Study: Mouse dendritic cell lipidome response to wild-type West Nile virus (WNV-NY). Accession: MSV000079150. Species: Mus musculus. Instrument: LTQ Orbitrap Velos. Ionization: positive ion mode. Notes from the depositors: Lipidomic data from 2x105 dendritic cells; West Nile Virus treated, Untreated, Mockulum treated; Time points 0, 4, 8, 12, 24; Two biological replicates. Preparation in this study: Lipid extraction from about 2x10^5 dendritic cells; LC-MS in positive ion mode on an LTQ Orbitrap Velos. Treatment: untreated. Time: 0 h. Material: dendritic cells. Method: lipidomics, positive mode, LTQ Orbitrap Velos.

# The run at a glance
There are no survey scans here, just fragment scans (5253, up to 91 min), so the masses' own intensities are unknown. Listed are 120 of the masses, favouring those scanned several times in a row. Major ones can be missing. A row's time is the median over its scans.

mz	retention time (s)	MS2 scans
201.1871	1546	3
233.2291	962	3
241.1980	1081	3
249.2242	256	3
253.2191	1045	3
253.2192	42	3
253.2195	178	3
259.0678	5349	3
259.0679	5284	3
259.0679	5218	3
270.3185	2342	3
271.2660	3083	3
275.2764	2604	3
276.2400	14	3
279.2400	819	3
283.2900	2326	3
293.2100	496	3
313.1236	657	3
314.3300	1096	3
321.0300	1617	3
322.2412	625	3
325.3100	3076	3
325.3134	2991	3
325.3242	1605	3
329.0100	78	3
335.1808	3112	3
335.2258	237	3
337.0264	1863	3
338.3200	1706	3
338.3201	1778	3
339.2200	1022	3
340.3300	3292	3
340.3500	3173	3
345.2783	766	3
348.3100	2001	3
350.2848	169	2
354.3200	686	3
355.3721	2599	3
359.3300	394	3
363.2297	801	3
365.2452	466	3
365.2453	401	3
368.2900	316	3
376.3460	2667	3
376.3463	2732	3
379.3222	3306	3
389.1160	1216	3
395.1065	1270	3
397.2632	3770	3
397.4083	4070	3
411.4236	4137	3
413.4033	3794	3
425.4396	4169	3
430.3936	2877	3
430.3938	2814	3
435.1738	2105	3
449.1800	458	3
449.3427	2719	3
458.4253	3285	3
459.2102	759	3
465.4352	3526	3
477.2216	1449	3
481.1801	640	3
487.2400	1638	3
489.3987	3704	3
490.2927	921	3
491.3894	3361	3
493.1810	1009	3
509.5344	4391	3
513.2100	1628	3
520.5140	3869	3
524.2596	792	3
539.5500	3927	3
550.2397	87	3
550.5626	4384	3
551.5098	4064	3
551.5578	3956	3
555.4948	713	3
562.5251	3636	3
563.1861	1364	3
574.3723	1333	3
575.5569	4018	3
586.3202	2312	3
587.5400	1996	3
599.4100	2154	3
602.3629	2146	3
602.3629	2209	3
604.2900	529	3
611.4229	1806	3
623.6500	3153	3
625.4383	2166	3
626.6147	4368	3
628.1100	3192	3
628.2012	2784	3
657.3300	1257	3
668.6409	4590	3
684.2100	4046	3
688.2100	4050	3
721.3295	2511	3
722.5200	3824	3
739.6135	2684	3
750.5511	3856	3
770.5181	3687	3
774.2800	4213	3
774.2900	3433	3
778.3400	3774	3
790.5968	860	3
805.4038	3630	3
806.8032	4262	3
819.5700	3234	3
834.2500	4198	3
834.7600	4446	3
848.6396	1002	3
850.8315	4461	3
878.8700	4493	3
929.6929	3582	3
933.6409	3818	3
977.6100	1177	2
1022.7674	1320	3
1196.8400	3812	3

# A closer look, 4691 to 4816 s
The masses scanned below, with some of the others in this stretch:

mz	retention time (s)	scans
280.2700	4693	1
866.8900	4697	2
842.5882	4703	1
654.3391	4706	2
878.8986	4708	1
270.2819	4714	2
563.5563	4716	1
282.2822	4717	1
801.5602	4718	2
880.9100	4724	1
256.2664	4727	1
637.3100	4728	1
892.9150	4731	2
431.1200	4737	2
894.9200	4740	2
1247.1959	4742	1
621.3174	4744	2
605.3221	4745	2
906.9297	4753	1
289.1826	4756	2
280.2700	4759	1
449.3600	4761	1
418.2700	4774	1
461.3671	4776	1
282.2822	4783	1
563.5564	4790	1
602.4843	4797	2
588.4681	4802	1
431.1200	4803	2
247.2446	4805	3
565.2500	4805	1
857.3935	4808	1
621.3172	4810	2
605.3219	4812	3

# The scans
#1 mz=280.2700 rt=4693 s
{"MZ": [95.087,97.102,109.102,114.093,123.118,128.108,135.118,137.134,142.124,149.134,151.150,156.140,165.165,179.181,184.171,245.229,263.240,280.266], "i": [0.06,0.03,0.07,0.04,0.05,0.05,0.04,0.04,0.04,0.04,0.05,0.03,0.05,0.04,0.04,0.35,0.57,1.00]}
Unknown.

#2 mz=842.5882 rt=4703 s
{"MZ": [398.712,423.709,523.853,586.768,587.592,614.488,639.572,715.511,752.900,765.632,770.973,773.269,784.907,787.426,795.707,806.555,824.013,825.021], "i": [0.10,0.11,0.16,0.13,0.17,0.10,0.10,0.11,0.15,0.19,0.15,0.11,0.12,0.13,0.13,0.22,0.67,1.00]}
Ion formula probably C50H76N5O6+. This ion alone may not settle the call.

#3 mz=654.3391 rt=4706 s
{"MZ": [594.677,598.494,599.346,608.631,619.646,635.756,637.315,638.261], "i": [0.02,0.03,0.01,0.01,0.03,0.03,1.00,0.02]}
Losses from the precursor: NH3 to 637.315. Ranked ion formulas (unconfirmed): C29H52NO15+ 0.45; C42H44N3O4+ 0.13.

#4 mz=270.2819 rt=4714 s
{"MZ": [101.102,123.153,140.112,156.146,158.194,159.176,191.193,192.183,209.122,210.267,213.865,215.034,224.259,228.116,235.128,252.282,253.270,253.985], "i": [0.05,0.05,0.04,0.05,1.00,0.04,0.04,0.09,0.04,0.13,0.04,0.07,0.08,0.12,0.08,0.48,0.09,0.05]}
Ion formula probably C17H36NO+. Much of the strong signal is not assigned to this ion.

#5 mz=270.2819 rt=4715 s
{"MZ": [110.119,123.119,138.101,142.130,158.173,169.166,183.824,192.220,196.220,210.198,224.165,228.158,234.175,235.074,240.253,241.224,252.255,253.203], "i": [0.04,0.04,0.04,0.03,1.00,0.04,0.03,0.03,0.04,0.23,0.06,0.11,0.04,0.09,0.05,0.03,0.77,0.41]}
Ion formula probably C17H36NO+. Much of the strong signal is not assigned to this ion.

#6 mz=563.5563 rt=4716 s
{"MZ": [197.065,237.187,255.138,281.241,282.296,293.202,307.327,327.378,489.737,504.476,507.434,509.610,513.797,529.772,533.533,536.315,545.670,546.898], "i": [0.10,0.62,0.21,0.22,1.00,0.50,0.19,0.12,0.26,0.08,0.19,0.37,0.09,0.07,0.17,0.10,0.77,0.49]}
Composition C36H71N2O2+; not identified further. This ion alone may not settle the call.

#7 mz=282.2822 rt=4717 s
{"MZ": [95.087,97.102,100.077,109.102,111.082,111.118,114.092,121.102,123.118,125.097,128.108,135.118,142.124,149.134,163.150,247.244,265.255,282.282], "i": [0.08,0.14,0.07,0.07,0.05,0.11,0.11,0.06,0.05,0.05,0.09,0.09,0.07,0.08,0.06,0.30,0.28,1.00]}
Tentatively the lipid FA 18:1 amide (C18H35NO, [M+H]+). Estimated probability 0.53.
Fragment ions: 95.087 C7H11+; 97.102 C7H13+; 100.077 C5H10NO+; 109.102 C8H13+; 111.082 C7H11O+; 111.118 C8H15+; 114.092 C6H12NO+; 121.102 C9H13+; 123.118 C9H15+; 125.097 C8H13O+; 128.108 C7H14NO+; 135.118 C10H15+; 142.124 C8H16NO+; 149.134 C11H17+; 247.244 C18H31+; 265.255 C18H33O+; 282.282 precursor

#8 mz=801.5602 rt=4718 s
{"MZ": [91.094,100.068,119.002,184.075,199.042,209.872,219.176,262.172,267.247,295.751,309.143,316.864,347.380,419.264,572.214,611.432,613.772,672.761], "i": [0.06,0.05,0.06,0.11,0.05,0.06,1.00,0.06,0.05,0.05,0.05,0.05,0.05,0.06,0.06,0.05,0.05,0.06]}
Likely Irganox 3114, CC(C)(C)c1cc(Cn2c(=O)n(Cc3cc(C(C)(C)C)c(O)c(C(C)(C)C)c3)c(=O)n(Cc3cc(C(C)(C)C)c(O)c(C(C)(C)C)c3)c2=O)cc(C(C)(C)C)c1O (C48H69N3O6, [M+NH4]+). Estimated probability 0.77.
Fragment ions: 199.042 C12H7O3+; 219.176 C15H23O+ (piece *Cc1cc(C(C)(C)C)c(O)c(C(C)(C)C)c1); 267.247 C16H31N2O+; 309.143 C22H17N2+; 419.264 C28H35O3+
Possible structures for C48H69N3O6 [M+NH4]+ (probability): Irganox 3114, CC(C)(C)c1cc(Cn2c(=O)n(Cc3cc(C(C)(C)C)c(O)c(C(C)(C)C)c3)c(=O)n(Cc3cc(C(C)(C)C)c(O)c(C(C)(C)C)c3)c2=O)cc(C(C)(C)C)c1O (77%); not listed (23%)

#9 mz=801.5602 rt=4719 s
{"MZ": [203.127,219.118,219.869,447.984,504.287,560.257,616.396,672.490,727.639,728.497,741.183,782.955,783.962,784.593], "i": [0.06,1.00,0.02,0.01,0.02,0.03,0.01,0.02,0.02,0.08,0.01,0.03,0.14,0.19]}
[M+NH4]+ of C48H69N3O6; best candidate, uncertain: Irganox 3114, CC(C)(C)c1cc(Cn2c(=O)n(Cc3cc(C(C)(C)C)c(O)c(C(C)(C)C)c3)c(=O)n(Cc3cc(C(C)(C)C)c(O)c(C(C)(C)C)c3)c2=O)cc(C(C)(C)C)c1O. This scan alone may not settle the call. Estimated probability 0.62.
Fragment ions: 219.118 C17H15+; 728.497 C46H66NO6+
Possible structures for C48H69N3O6 [M+NH4]+ (probability): Irganox 3114, CC(C)(C)c1cc(Cn2c(=O)n(Cc3cc(C(C)(C)C)c(O)c(C(C)(C)C)c3)c(=O)n(Cc3cc(C(C)(C)C)c(O)c(C(C)(C)C)c3)c2=O)cc(C(C)(C)C)c1O (62%); not listed (38%)

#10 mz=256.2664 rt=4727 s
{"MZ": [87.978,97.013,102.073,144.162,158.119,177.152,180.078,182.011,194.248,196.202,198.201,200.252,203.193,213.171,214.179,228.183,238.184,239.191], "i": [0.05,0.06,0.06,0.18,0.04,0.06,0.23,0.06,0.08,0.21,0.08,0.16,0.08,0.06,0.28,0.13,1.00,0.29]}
Ion formula probably C16H34NO+. This scan alone may not settle the call. Much of the strong signal is not assigned to this ion.

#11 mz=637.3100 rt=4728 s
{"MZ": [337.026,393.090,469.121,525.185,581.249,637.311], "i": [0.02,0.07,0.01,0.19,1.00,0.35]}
Losses from the precursor: C4H8 to 581.249. Ranked ion formulas (unconfirmed): C29H49O15+ 0.35.

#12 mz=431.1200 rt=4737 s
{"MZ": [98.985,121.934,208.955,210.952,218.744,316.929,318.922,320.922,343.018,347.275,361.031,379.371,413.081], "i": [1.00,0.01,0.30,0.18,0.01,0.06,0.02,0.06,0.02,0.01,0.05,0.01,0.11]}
Ranked ion formulas (unconfirmed): C16H24NaO12+ 0.15.

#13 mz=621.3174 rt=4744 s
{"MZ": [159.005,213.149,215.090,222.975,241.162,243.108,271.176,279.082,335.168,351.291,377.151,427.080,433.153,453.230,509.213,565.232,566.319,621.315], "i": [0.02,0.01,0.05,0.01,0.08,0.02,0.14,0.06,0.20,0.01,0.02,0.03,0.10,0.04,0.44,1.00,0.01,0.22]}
Composition C33H51O7P2+; not identified further. This scan alone may not settle the call. Much of the strong signal is not assigned to this ion.

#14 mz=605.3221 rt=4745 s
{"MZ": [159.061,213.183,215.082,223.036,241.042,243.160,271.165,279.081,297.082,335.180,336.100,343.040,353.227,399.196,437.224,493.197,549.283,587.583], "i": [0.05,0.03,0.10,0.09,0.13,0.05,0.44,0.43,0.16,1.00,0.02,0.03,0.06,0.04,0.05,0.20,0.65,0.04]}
Likely Bis (2,4-di-tert-butylphenyl) pentaerythritol diphosphite, CC(C)(C)c1ccc(OP2OCC3(CO2)COP(Oc2ccc(C(C)(C)C)cc2C(C)(C)C)OC3)c(C(C)(C)C)c1 (C33H50O6P2, [M+H]+). Estimated probability 0.73. Likely class: Benzene and substituted derivatives. This scan alone may not settle the call.
Fragment ions: 241.042 C7H15O5P2+; 353.227 C20H34O3P+; 437.224 C20H39O6P2+; 493.197 C25H35O6P2+
Possible structures for C33H50O6P2 [M+H]+ (probability): Bis (2,4-di-tert-butylphenyl) pentaerythritol diphosphite, CC(C)(C)c1ccc(OP2OCC3(CO2)COP(Oc2ccc(C(C)(C)C)cc2C(C)(C)C)OC3)c(C(C)(C)C)c1 (73%); not listed (27%)

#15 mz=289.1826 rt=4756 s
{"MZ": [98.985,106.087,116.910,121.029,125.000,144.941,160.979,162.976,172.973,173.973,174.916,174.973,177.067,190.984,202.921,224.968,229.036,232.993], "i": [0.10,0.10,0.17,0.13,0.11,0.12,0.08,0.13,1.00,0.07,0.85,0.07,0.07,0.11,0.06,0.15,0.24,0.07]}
Ion formula probably C18H25O3+. This scan alone may not settle the call.

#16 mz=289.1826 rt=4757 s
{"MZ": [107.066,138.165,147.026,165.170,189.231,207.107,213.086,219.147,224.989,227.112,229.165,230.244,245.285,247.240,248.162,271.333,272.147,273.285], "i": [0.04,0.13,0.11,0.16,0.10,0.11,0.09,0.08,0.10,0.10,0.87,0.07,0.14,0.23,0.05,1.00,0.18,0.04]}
Ion formula probably C18H25O3+. This scan alone may not settle the call. Much of the strong signal is not assigned to this ion.

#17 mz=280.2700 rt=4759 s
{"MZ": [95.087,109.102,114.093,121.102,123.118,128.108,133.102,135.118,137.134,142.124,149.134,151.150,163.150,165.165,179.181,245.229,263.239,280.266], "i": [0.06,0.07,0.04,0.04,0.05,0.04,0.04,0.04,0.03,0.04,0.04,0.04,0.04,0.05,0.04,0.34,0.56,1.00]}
Not annotated.

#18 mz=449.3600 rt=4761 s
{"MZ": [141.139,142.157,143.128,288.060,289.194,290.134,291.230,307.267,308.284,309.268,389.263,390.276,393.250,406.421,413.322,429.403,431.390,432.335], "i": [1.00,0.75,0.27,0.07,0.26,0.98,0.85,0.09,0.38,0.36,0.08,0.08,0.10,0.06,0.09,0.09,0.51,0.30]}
Losses from the precursor: NH3 to 432.335. Low-mass fragments fit 141.139 C8H17N2+.

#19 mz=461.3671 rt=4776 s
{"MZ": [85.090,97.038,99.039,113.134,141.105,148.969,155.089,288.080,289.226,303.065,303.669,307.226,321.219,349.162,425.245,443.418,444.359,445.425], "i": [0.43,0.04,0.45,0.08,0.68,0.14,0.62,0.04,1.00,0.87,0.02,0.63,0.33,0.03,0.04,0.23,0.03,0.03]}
Low-mass fragments fit 141.105 C7H13N2O+, 113.134 C8H17+.

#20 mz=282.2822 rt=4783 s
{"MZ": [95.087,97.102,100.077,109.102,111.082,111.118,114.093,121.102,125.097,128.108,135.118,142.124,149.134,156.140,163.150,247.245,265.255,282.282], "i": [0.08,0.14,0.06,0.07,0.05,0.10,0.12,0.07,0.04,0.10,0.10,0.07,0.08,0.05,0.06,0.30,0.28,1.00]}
Tentatively the lipid FA 18:1 amide (C18H35NO, [M+H]+). Estimated probability 0.53.
Fragment ions: 95.087 C7H11+; 97.102 C7H13+; 100.077 C5H10NO+; 109.102 C8H13+; 111.082 C7H11O+; 111.118 C8H15+; 114.093 C6H12NO+; 121.102 C9H13+; 125.097 C8H13O+; 128.108 C7H14NO+; 135.118 C10H15+; 142.124 C8H16NO+; 149.134 C11H17+; 156.140 C9H18NO+; 247.245 C18H31+; 265.255 C18H33O+; 282.282 precursor

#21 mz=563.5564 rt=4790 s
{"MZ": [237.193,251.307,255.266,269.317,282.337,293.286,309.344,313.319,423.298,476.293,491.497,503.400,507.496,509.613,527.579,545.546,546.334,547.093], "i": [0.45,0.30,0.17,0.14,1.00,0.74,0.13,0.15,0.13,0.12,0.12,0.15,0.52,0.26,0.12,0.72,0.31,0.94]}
Ion formula probably C36H71N2O2+. This scan alone may not settle the call.

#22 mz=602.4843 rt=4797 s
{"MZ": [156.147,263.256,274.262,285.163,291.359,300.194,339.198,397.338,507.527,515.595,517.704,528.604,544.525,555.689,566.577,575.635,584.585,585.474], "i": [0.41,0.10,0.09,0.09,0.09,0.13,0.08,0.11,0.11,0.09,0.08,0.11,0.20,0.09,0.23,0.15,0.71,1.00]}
Ion formula probably C37H64NO5+.

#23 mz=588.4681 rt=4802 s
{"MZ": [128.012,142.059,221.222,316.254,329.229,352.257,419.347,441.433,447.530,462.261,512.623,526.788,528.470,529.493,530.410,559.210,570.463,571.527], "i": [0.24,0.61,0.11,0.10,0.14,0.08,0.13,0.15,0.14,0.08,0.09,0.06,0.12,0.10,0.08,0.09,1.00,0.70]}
Ion formula probably C36H62NO5+.

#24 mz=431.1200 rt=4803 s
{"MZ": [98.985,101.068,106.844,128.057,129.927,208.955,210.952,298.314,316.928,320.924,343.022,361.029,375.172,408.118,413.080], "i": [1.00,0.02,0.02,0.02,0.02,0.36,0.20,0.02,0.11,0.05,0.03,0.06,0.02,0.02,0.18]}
Ranked ion formulas (unconfirmed): C16H24NaO12+ 0.09.

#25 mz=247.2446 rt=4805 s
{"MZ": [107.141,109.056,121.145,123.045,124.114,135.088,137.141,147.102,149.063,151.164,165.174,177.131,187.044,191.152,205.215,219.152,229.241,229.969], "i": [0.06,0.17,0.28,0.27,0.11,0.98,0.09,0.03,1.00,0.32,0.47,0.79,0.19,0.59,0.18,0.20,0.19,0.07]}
Composition C18H31+; not identified further. This scan alone may not settle the call. Much of the strong signal is not assigned to this ion.

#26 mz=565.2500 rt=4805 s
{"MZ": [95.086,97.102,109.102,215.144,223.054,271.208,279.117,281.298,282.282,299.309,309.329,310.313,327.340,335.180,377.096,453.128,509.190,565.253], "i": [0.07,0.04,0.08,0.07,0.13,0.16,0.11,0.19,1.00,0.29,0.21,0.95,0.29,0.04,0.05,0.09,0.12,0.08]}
Losses from the precursor: C4H8 to 509.190. Low-mass fragments fit 109.102 C8H13+, 95.086 C7H11+.

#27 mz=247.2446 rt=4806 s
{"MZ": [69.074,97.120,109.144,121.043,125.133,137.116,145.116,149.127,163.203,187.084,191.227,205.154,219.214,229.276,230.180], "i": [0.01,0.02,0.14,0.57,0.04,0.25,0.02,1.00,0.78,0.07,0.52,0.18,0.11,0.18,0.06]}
Composition C18H31+; not identified further. This scan alone may not settle the call. Much of the strong signal is not assigned to this ion.

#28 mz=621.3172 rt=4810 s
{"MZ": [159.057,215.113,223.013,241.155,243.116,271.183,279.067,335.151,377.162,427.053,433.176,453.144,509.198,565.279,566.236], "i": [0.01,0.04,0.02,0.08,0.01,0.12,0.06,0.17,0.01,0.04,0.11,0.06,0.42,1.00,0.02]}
Composition C33H51O7P2+; not identified further. This scan alone may not settle the call.

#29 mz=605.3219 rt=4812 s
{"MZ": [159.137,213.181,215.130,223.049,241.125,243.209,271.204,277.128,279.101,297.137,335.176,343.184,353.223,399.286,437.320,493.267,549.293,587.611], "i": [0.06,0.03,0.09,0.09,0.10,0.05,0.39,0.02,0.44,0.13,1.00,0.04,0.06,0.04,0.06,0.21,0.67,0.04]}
Likely Bis (2,4-di-tert-butylphenyl) pentaerythritol diphosphite, CC(C)(C)c1ccc(OP2OCC3(CO2)COP(Oc2ccc(C(C)(C)C)cc2C(C)(C)C)OC3)c(C(C)(C)C)c1 (C33H50O6P2, [M+H]+). This scan alone may not settle the call. Estimated probability 0.73.
Fragment ions: 241.125 C16H17O2+; 335.176 C12H33O6P2+; 437.320 C26H46O3P+; 549.293 C30H47O5P2+
Possible structures for C33H50O6P2 [M+H]+ (probability): Bis (2,4-di-tert-butylphenyl) pentaerythritol diphosphite, CC(C)(C)c1ccc(OP2OCC3(CO2)COP(Oc2ccc(C(C)(C)C)cc2C(C)(C)C)OC3)c(C(C)(C)C)c1 (73%); not listed (27%)

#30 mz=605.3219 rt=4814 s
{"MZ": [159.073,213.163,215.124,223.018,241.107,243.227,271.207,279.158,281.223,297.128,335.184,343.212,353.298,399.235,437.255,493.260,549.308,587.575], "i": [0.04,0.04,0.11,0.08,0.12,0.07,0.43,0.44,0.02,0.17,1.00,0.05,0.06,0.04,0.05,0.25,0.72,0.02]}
Composition C33H51O6P2+; not identified further. This scan alone may not settle the call.

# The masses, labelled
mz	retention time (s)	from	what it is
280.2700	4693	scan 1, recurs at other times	unknown (perhaps background, or a peak's tail)
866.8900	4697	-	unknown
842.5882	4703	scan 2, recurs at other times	tentatively C50H76N5O6+ (perhaps background, or a peak's tail)
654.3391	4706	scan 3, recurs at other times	unknown (perhaps background, or a peak's tail)
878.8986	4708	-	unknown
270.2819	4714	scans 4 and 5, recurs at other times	tentatively C17H36NO+ (the spectrum may be mixed) (perhaps background, or a peak's tail)
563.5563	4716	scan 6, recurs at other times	probably C36H71N2O2+ (perhaps background, or a peak's tail)
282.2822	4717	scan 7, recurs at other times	tentatively FA 18:1 amide, C18H35NO [M+H]+, usually a lab contaminant (perhaps background, or a peak's tail)
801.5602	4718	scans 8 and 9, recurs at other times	likely Irganox 3114, C48H69N3O6 [M+NH4]+, usually a lab contaminant (perhaps background, or a peak's tail)
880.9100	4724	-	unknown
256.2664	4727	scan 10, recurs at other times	tentatively C16H34NO+ (the spectrum may be mixed) (perhaps background, or a peak's tail)
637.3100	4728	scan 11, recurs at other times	unknown (perhaps background, or a peak's tail)
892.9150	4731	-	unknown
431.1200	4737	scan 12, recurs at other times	unknown (perhaps background, or a peak's tail)
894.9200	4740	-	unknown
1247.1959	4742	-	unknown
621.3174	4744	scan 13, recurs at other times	probably C33H51O7P2+ (the spectrum may be mixed) (perhaps background, or a peak's tail)
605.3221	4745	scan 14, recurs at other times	likely Bis (2,4-di-tert-butylphenyl) pentaerythritol diphosphite, C33H50O6P2 [M+H]+, usually a lab contaminant (perhaps background, or a peak's tail)
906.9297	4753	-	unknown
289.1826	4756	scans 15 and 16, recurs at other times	tentatively C18H25O3+ (perhaps background, or a peak's tail)
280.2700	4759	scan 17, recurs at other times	unknown (perhaps background, or a peak's tail)
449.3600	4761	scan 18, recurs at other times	unknown (perhaps background, or a peak's tail)
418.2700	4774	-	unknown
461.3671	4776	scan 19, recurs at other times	unknown (perhaps background, or a peak's tail)
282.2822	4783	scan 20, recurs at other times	tentatively FA 18:1 amide, C18H35NO [M+H]+, usually a lab contaminant (perhaps background, or a peak's tail)
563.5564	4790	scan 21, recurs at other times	tentatively C36H71N2O2+ (perhaps background, or a peak's tail)
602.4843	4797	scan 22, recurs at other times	tentatively C37H64NO5+ (perhaps background, or a peak's tail)
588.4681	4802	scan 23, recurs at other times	tentatively C36H62NO5+ (perhaps background, or a peak's tail)
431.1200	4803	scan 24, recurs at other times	unknown (perhaps background, or a peak's tail)
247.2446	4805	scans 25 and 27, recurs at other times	probably C18H31+ (the spectrum may be mixed) (perhaps background, or a peak's tail)
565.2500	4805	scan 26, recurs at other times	unknown (perhaps background, or a peak's tail)
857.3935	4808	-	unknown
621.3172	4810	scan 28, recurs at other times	probably C33H51O7P2+ (perhaps background, or a peak's tail)
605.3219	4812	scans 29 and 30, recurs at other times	likely Bis (2,4-di-tert-butylphenyl) pentaerythritol diphosphite, C33H50O6P2 [M+H]+, usually a lab contaminant (perhaps background, or a peak's tail)